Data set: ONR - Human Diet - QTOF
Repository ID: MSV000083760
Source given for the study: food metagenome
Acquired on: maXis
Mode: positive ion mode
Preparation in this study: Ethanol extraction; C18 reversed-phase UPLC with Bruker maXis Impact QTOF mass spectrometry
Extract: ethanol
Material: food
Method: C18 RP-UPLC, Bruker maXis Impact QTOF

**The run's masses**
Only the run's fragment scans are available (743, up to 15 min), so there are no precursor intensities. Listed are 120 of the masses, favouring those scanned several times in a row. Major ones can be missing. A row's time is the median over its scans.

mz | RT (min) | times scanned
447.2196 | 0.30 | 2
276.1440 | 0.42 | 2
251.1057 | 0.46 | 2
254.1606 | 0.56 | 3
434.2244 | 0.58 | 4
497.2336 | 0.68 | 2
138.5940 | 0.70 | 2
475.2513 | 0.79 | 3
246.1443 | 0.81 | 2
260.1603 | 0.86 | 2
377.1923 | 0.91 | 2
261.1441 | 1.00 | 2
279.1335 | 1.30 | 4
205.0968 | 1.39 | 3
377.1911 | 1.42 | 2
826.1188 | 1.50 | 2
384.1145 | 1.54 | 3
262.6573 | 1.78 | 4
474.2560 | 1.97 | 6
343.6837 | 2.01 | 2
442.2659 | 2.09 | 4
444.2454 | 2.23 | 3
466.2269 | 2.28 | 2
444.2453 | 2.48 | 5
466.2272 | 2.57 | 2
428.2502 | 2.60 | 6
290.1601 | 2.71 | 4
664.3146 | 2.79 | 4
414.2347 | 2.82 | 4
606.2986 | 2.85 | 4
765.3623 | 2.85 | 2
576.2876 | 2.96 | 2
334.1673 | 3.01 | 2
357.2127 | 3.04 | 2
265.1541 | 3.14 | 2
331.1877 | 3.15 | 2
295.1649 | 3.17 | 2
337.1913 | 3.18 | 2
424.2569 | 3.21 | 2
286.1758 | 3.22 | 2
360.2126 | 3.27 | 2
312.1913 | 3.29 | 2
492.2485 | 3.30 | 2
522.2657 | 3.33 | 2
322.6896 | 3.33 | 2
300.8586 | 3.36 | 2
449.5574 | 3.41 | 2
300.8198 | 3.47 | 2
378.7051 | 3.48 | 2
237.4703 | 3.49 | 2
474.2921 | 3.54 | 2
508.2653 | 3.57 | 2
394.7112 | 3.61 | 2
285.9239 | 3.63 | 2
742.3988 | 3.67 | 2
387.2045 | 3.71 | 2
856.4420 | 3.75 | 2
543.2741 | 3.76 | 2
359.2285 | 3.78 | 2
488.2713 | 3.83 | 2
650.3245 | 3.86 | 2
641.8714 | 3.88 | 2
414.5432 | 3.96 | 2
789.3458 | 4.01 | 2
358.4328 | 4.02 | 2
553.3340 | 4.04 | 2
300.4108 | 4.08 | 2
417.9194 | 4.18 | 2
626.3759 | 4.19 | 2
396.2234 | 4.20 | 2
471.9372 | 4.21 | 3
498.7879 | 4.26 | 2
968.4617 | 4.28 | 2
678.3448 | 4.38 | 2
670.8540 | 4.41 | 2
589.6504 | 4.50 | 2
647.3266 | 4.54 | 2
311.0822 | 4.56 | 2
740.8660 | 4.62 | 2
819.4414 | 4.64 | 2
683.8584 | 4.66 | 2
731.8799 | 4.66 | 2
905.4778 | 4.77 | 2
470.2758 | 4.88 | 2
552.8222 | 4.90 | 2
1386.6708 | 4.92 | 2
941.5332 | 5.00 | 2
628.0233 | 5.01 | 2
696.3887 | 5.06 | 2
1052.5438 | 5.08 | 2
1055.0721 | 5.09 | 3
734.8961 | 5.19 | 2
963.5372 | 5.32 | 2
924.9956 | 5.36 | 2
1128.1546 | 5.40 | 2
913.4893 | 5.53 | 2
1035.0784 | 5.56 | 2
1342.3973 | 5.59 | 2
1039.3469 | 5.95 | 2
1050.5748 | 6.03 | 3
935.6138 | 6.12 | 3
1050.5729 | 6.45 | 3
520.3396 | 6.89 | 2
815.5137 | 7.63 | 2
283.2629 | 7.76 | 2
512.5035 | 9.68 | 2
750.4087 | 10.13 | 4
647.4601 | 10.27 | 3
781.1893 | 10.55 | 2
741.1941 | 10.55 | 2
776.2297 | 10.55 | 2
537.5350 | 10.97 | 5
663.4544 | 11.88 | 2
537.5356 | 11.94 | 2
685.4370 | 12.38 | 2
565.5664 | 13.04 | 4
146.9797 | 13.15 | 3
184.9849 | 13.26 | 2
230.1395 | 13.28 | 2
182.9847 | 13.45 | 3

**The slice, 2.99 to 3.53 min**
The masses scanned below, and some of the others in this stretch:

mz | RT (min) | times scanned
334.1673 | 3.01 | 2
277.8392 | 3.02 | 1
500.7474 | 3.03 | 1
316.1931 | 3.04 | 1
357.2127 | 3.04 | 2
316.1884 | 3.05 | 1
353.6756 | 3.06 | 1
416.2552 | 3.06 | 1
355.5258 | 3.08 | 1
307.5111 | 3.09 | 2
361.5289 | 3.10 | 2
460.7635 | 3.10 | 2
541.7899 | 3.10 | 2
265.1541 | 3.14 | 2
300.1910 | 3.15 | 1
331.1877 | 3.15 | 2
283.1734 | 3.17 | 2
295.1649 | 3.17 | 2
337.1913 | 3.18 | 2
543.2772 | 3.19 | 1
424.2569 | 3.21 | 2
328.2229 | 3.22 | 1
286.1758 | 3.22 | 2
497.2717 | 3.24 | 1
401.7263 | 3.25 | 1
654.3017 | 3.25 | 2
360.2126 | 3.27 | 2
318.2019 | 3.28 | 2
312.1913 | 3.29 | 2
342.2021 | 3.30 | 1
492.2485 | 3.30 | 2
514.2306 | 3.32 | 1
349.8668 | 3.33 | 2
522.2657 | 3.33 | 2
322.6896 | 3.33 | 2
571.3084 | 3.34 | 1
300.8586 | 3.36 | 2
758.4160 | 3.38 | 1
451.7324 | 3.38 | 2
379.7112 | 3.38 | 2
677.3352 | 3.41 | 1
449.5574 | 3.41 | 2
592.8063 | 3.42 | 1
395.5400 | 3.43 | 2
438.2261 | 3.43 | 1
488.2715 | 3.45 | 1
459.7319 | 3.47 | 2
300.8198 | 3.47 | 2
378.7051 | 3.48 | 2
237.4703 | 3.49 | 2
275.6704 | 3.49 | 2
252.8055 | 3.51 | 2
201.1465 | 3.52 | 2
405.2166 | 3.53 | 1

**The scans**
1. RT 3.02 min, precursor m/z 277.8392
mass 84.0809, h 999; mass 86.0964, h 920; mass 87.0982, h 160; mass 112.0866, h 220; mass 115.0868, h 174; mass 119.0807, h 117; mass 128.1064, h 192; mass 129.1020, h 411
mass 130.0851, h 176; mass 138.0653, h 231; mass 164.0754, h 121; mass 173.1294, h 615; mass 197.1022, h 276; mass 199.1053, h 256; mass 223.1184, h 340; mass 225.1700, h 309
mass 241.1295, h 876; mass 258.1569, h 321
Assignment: No annotation.

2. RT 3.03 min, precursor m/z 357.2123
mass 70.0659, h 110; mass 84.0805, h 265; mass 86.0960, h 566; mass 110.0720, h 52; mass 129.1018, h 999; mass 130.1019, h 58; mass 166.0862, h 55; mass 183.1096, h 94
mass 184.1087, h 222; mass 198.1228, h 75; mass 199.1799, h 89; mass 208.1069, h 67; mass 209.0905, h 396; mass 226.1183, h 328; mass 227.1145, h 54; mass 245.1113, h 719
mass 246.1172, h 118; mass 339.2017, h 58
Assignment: Assigned product ions: 245.1113 C10H17N2O5+, 226.1183 C10H16N3O3+, 209.0905 C10H13N2O3+, 129.1018 C6H13N2O+, 86.0960 C5H12N+, 84.0805 C5H10N+. Best ion formula, uncertain: C16H29N4O5+. Estimated probability 0.70.

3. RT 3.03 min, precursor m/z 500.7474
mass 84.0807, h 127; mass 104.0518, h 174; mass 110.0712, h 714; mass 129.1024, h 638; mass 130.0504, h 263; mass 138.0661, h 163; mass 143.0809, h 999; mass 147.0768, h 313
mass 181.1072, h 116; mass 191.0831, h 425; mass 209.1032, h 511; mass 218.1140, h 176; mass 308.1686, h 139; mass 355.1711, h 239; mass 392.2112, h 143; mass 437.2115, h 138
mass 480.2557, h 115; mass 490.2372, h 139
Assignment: Low-mass fragments fit 143.0809 C6H11N2O2+, 130.0504 C5H8NO3+, 129.1024 C6H13N2O+, 84.0807 C5H10N+.

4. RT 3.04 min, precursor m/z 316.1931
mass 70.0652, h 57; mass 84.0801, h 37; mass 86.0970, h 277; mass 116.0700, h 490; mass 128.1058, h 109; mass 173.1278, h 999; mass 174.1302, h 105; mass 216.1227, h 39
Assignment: Low-mass fragments fit 116.0700 C5H10NO2+, 86.0970 C5H12N+, 70.0652 C4H8N+. Often a marker: 86.0970 (leucine or isoleucine immonium); isomers are possible.

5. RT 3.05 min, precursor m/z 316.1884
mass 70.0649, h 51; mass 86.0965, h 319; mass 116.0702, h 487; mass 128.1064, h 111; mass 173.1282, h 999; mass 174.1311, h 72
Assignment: Fragment formulas: 173.1282 C8H17N2O2+, 128.1064 C7H14NO+, 116.0702 C5H10NO2+, 86.0965 C5H12N+, 70.0649 C4H8N+. Ion C14H26N3O5+, likely [M+H]+ of C14H25N3O5; structure open. Estimated probability 0.98.
Possible structures for C14H25N3O5 [M+H]+ (probability):
- 22% Ser-Ile-Pro, CCC(C)C(NC(=O)C(N)CO)C(=O)N1CCCC1C(=O)O
- 17% Ser-Leu-Pro, CC(C)CC(NC(=O)C(N)CO)C(=O)N1CCCC1C(=O)O
- 61% not listed

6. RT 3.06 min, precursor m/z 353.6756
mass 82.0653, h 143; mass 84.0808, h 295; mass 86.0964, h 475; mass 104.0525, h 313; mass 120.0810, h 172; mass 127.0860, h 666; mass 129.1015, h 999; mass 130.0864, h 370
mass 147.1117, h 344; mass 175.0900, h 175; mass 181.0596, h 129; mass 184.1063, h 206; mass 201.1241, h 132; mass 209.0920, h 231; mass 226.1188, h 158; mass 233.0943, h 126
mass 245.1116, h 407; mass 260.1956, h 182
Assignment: Low-mass fragments fit 147.1117 C6H15N2O2+, 130.0864 C6H12NO2+, 86.0964 C5H12N+, 84.0808 C5H10N+, 82.0653 C5H8N+. Often a marker: 86.0964 (leucine or isoleucine immonium), 84.0808 (lysine or pipecolate immonium); isomers are possible.

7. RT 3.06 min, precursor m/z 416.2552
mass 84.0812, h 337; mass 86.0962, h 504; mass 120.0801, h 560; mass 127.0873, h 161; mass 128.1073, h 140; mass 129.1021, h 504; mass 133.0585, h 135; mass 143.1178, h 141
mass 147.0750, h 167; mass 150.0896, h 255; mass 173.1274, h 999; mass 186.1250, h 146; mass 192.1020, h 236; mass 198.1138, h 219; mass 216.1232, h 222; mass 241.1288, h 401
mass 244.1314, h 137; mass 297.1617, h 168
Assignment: Low-mass fragments fit 147.0750 C5H11N2O3+, 143.1178 C7H15N2O+, 128.1073 C7H14NO+, 86.0962 C5H12N+, 84.0812 C5H10N+. Often a marker: 86.0962 (leucine or isoleucine immonium), 84.0812 (lysine or pipecolate immonium); isomers are possible.

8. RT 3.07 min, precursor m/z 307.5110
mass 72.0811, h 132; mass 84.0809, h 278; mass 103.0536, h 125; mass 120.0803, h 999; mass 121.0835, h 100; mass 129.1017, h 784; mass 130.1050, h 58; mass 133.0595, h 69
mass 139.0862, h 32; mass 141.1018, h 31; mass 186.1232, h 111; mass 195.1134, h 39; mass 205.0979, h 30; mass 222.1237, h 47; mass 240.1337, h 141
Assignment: Low-mass fragments fit 103.0536 C8H7+, 84.0809 C5H10N+, 72.0811 C4H10N+. Often a marker: 84.0809 (lysine or pipecolate immonium); isomers are possible.

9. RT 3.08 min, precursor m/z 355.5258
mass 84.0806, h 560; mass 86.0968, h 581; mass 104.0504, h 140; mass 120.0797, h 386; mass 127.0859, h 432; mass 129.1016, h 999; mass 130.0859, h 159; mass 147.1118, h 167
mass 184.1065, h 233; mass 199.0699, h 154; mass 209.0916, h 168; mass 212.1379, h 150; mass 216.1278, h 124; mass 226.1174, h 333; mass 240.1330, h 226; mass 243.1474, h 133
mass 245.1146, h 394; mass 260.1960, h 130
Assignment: Low-mass fragments fit 147.1118 C6H15N2O2+, 86.0968 C5H12N+, 84.0806 C5H10N+. Often a marker: 86.0968 (leucine or isoleucine immonium), 84.0806 (lysine or pipecolate immonium); isomers are possible.

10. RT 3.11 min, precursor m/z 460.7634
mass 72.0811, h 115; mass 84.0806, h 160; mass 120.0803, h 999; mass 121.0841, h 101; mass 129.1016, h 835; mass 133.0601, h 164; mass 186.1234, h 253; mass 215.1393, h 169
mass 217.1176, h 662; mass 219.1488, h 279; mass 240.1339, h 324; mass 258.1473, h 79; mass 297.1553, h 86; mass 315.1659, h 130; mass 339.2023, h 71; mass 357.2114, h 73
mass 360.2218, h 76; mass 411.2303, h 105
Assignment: Low-mass fragments fit 84.0806 C5H10N+, 72.0811 C4H10N+. Often a marker: 84.0806 (lysine or pipecolate immonium); isomers are possible.

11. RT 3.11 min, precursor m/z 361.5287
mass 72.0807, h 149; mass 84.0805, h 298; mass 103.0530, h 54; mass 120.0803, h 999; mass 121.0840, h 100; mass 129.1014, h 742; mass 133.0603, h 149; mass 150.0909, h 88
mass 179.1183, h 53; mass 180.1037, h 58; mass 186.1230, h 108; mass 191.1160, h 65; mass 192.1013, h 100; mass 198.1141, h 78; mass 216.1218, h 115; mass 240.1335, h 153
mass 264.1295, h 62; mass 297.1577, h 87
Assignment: Low-mass fragments fit 84.0805 C5H10N+, 72.0807 C4H10N+. Often a marker: 84.0805 (lysine or pipecolate immonium); isomers are possible.

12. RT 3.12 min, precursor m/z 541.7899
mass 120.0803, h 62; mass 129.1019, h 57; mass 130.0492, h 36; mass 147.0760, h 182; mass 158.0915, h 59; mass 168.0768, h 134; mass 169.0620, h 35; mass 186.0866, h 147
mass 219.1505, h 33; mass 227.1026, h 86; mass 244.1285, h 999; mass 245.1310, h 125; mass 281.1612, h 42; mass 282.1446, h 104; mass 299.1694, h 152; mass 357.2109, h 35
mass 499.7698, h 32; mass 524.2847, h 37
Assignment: Low-mass fragments fit 158.0915 C6H12N3O2+.

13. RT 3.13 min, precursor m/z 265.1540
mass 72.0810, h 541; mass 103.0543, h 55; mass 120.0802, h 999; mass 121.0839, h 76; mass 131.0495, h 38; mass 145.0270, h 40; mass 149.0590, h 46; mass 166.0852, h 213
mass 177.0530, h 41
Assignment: Peaks explained: 177.0530 C10H9O3+, 166.0852 C9H12NO2+, 149.0590 C9H9O2+, 145.0270 C9H5O2+, 103.0543 C8H7+, 72.0810 C4H10N+. Ion C14H21N2O3+, likely [M+H]+ of C14H20N2O3; structure open. Estimated probability 0.99. Likely class: Carboxylic acids and derivatives.
Possible structures for C14H20N2O3 [M+H]+ (probability):
- 10% Valylphenylalanine, CC(C)C(N)C(=O)NC(Cc1ccccc1)C(=O)O
- 90% not listed

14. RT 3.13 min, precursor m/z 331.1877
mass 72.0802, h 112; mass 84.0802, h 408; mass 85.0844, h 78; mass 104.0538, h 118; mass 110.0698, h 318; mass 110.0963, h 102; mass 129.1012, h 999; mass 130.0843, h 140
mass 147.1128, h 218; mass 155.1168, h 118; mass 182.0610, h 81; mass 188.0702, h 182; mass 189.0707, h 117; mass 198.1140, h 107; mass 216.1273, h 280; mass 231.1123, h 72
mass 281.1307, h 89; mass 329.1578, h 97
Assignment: Low-mass fragments fit 110.0963 C7H12N+, 84.0802 C5H10N+, 72.0802 C4H10N+. Often a marker: 84.0802 (lysine or pipecolate immonium); isomers are possible.

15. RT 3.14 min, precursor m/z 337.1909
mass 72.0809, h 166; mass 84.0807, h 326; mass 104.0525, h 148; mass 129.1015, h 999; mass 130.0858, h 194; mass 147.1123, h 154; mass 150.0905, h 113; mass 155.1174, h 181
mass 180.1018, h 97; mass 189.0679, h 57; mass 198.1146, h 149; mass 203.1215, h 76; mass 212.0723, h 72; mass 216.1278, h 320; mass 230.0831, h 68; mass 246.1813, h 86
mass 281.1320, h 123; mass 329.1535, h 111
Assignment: Low-mass fragments fit 84.0807 C5H10N+, 72.0809 C4H10N+. Often a marker: 84.0807 (lysine or pipecolate immonium); isomers are possible.

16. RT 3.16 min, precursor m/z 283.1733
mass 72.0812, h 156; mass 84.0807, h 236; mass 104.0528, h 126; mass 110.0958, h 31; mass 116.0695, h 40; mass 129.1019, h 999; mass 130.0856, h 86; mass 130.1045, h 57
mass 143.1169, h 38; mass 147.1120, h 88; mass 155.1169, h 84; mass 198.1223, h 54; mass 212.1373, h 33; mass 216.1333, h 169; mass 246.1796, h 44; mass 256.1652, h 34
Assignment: Low-mass fragments fit 147.1120 C6H15N2O2+, 84.0807 C5H10N+, 72.0812 C4H10N+. Often a marker: 84.0807 (lysine or pipecolate immonium); isomers are possible.

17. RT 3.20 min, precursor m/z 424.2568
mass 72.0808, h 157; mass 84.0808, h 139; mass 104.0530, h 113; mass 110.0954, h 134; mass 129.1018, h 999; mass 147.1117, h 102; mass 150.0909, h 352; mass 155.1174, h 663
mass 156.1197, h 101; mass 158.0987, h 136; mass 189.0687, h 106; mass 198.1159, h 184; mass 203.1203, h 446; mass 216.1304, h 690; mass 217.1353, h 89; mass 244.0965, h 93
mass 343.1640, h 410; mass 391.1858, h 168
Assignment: Low-mass fragments fit 147.1117 C6H15N2O2+, 110.0954 C7H12N+, 84.0808 C5H10N+, 72.0808 C4H10N+.

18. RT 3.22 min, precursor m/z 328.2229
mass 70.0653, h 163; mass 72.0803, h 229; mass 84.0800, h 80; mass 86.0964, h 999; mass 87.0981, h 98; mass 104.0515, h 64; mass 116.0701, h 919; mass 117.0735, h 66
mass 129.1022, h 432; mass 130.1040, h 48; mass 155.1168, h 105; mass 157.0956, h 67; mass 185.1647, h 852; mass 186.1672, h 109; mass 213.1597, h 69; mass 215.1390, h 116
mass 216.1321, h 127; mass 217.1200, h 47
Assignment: Ion C16H30N3O4+, likely [M+H]+ of C16H29N3O4; structure open. Estimated probability 0.95. Likely class: Carboxylic acids and derivatives.
Possible structures for C16H29N3O4 [M+H]+ (probability):
- 10% Ile-Val-Pro, CCC(C)C(N)C(=O)NC(C(=O)N1CCCC1C(=O)O)C(C)C
- 8% Val-Ile-Pro, CCC(C)C(NC(=O)C(N)C(C)C)C(=O)N1CCCC1C(=O)O
- 6% Leu-Val-Pro, CC(C)CC(N)C(=O)NC(C(=O)N1CCCC1C(=O)O)C(C)C
- 4% Val-Leu-Pro, CC(C)CC(NC(=O)C(N)C(C)C)C(=O)N1CCCC1C(=O)O
- 72% not listed

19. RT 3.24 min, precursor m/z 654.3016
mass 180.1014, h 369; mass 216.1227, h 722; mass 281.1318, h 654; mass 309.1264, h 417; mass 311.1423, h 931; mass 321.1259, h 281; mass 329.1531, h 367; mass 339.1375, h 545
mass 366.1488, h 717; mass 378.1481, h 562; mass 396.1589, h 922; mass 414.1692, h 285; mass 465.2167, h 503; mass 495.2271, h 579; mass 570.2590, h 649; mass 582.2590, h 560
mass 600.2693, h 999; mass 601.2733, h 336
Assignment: Precursor loses 3 H2O to 600.2693. Candidate ion formulas, none certain: C37H45NNaO8+ 0.12; C34H44N3O10+ 0.10.

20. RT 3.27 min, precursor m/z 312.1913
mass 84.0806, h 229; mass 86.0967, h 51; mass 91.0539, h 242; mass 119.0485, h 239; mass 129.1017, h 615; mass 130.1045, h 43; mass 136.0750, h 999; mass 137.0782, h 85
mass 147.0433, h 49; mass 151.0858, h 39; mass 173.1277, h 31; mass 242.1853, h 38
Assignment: Peaks explained: 136.0750 C8H10NO+, 129.1017 C6H13N2O+. The ion is C15H26N3O4+. Estimated probability 0.99. Likely class: Carboxylic acids and derivatives.

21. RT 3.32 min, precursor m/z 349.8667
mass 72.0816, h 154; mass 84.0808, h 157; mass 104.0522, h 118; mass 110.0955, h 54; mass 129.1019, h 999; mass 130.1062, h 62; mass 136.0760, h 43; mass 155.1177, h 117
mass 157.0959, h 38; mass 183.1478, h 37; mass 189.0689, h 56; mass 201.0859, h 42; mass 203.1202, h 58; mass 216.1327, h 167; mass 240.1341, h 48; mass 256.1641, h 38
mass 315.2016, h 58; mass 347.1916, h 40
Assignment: Low-mass fragments fit 110.0955 C7H12N+, 84.0808 C5H10N+. Often a marker: 84.0808 (lysine or pipecolate immonium); isomers are possible.

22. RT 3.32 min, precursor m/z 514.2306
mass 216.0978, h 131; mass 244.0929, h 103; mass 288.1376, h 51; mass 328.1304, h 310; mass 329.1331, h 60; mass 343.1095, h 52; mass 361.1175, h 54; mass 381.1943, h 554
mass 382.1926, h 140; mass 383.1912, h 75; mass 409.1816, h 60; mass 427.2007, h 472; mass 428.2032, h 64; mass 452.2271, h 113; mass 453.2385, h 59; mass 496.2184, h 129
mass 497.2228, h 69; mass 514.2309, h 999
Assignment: Precursor loses H2O to 496.2184. Fragment formulas: 496.2184 C20H35N5NaO6S+, 427.2007 C19H31N4O5S+, 382.1926 C16H29N3NaO6+. Best ion formula, uncertain: C20H37N5NaO7S+. Estimated probability 0.53.

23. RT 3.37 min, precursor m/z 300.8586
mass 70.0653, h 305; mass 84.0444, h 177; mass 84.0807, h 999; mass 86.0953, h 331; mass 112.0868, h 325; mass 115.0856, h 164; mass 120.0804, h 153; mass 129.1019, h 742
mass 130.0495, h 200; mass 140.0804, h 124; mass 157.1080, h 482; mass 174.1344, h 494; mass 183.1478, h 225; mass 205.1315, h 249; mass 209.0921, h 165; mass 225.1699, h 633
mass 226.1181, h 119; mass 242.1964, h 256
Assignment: Low-mass fragments fit 86.0953 C5H12N+, 84.0807 C5H10N+, 84.0444 C4H6NO+, 70.0653 C4H8N+. Often a marker: 86.0953 (leucine or isoleucine immonium), 84.0807 (lysine or pipecolate immonium), 84.0444 (glutamate or glutamine fragment); isomers are possible.

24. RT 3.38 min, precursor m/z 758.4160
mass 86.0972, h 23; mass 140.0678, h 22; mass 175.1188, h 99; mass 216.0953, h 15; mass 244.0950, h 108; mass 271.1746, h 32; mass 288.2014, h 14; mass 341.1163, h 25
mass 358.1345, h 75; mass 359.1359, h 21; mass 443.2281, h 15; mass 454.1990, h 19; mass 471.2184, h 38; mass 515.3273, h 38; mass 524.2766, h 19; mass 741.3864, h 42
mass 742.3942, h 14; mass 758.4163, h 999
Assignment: Precursor loses NH3 to 741.3864. Low-mass fragments fit 86.0972 C5H12N+. Often a marker: 86.0972 (leucine or isoleucine immonium); isomers are possible.

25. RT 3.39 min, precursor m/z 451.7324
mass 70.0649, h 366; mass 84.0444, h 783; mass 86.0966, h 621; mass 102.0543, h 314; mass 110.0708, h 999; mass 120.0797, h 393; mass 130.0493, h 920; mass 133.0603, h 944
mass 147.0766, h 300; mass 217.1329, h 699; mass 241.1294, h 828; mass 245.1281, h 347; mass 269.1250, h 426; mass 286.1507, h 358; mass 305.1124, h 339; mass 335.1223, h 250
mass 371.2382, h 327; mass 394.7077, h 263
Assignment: Low-mass fragments fit 130.0493 C5H8NO3+, 102.0543 C4H8NO2+, 86.0966 C5H12N+, 84.0444 C4H6NO+, 70.0649 C4H8N+. Often a marker: 86.0966 (leucine or isoleucine immonium), 84.0444 (glutamate or glutamine fragment), 70.0649 (proline immonium); isomers are possible.

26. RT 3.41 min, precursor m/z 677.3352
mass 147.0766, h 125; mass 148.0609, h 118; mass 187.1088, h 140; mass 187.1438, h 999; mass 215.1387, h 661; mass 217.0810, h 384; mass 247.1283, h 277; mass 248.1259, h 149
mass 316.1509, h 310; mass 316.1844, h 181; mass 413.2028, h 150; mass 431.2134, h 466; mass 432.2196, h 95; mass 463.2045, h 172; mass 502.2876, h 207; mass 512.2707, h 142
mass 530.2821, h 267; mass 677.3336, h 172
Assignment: Not annotated.

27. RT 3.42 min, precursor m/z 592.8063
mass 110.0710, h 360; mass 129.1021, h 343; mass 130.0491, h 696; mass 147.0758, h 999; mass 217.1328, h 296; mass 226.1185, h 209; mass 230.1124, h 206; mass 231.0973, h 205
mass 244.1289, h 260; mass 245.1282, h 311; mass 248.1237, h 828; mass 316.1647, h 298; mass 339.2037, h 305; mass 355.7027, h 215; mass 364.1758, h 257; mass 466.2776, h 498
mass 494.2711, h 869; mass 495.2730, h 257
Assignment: Low-mass fragments fit 147.0758 C5H11N2O3+, 130.0491 C5H8NO3+, 129.1021 C6H13N2O+.

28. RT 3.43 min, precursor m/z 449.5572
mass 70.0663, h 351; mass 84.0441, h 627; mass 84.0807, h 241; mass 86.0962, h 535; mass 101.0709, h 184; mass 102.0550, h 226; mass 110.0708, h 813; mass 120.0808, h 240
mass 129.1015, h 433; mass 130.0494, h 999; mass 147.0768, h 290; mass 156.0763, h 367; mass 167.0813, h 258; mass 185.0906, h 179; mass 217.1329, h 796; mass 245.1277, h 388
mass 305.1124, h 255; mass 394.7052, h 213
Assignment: Low-mass fragments fit 130.0494 C5H8NO3+, 102.0550 C4H8NO2+, 86.0962 C5H12N+, 84.0807 C5H10N+, 84.0441 C4H6NO+. Often a marker: 86.0962 (leucine or isoleucine immonium), 84.0807 (lysine or pipecolate immonium), 84.0441 (glutamate or glutamine fragment); isomers are possible.

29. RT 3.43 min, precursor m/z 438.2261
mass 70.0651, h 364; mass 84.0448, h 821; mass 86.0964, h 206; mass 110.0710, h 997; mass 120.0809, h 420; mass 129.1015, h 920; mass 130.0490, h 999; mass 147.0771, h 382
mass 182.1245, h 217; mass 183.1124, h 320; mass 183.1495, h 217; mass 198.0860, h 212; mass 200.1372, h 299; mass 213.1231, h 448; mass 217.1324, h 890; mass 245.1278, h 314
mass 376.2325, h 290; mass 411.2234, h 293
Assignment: Low-mass fragments fit 130.0490 C5H8NO3+, 86.0964 C5H12N+, 84.0448 C4H6NO+, 70.0651 C4H8N+. Often a marker: 86.0964 (leucine or isoleucine immonium), 84.0448 (glutamate or glutamine fragment), 70.0651 (proline immonium); isomers are possible.

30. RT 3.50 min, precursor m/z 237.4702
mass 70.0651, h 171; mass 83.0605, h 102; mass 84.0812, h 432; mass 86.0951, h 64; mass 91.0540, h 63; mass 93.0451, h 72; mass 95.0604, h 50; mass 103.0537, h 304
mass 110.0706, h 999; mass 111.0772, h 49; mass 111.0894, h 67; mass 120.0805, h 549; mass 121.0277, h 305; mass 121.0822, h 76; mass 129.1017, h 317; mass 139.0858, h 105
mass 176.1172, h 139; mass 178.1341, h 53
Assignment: No confident match or formula.

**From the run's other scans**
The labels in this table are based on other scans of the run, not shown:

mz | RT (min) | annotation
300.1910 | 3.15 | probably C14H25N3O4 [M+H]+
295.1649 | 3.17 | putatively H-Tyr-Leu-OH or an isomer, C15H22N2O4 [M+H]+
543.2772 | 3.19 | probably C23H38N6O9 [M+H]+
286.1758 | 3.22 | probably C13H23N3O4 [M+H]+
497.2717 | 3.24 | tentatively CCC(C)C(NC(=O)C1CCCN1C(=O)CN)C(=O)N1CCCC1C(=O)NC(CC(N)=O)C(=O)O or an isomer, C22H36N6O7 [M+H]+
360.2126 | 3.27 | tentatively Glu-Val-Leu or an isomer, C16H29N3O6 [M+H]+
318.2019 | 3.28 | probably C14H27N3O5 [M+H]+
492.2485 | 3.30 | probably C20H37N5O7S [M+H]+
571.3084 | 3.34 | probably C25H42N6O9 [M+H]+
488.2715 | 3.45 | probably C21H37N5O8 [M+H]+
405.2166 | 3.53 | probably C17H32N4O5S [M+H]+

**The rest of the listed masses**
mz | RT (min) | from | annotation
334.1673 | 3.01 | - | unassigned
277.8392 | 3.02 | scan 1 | unassigned
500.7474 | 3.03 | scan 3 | unassigned
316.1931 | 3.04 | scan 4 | unassigned
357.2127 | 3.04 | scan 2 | tentatively C16H29N4O5+
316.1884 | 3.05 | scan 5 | probably C14H25N3O5 [M+H]+
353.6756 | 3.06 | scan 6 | unassigned
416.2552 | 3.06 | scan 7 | unassigned
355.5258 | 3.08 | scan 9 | unassigned
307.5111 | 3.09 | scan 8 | unassigned
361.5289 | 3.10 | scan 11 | unassigned
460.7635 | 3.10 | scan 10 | unassigned
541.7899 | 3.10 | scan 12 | unassigned
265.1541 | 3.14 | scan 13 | probably C14H20N2O3 [M+H]+
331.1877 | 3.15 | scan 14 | unassigned
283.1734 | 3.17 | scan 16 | unassigned
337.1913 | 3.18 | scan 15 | unassigned
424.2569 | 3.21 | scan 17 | unassigned
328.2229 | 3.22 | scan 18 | probably C16H29N3O4 [M+H]+
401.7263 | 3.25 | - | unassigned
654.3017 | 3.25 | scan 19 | unassigned
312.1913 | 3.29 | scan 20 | C15H26N3O4+
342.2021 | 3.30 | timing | probably [M+H-H2O]+ of the molecule that gives 360.2126 (tentatively Glu-Val-Leu or an isomer)
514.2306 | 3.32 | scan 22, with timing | probably [M+Na]+ of the molecule that gives 492.2485 (C20H37N5O7S)
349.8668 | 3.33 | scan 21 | unassigned
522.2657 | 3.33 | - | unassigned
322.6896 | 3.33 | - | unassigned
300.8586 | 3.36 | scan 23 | unassigned
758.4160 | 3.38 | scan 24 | unassigned
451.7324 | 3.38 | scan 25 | unassigned
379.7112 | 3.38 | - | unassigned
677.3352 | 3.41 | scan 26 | unassigned
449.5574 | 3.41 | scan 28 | unassigned
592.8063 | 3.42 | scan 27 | unassigned
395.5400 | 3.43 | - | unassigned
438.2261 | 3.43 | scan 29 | unassigned
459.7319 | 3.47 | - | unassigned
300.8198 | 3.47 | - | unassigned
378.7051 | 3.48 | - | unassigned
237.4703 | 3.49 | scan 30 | unassigned
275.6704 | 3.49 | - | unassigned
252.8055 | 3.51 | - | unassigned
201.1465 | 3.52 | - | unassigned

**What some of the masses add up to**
- At 3.27 min, 2 masses probably come from one molecule, tentatively Glu-Val-Leu or an isomer (C16H29N3O6): 360.2126 [M+H]+ and 342.2021 [M+H-H2O]+.
- At 3.30 min, 2 masses probably come from one molecule, C20H37N5O7S: 492.2485 [M+H]+ and 514.2306 [M+Na]+.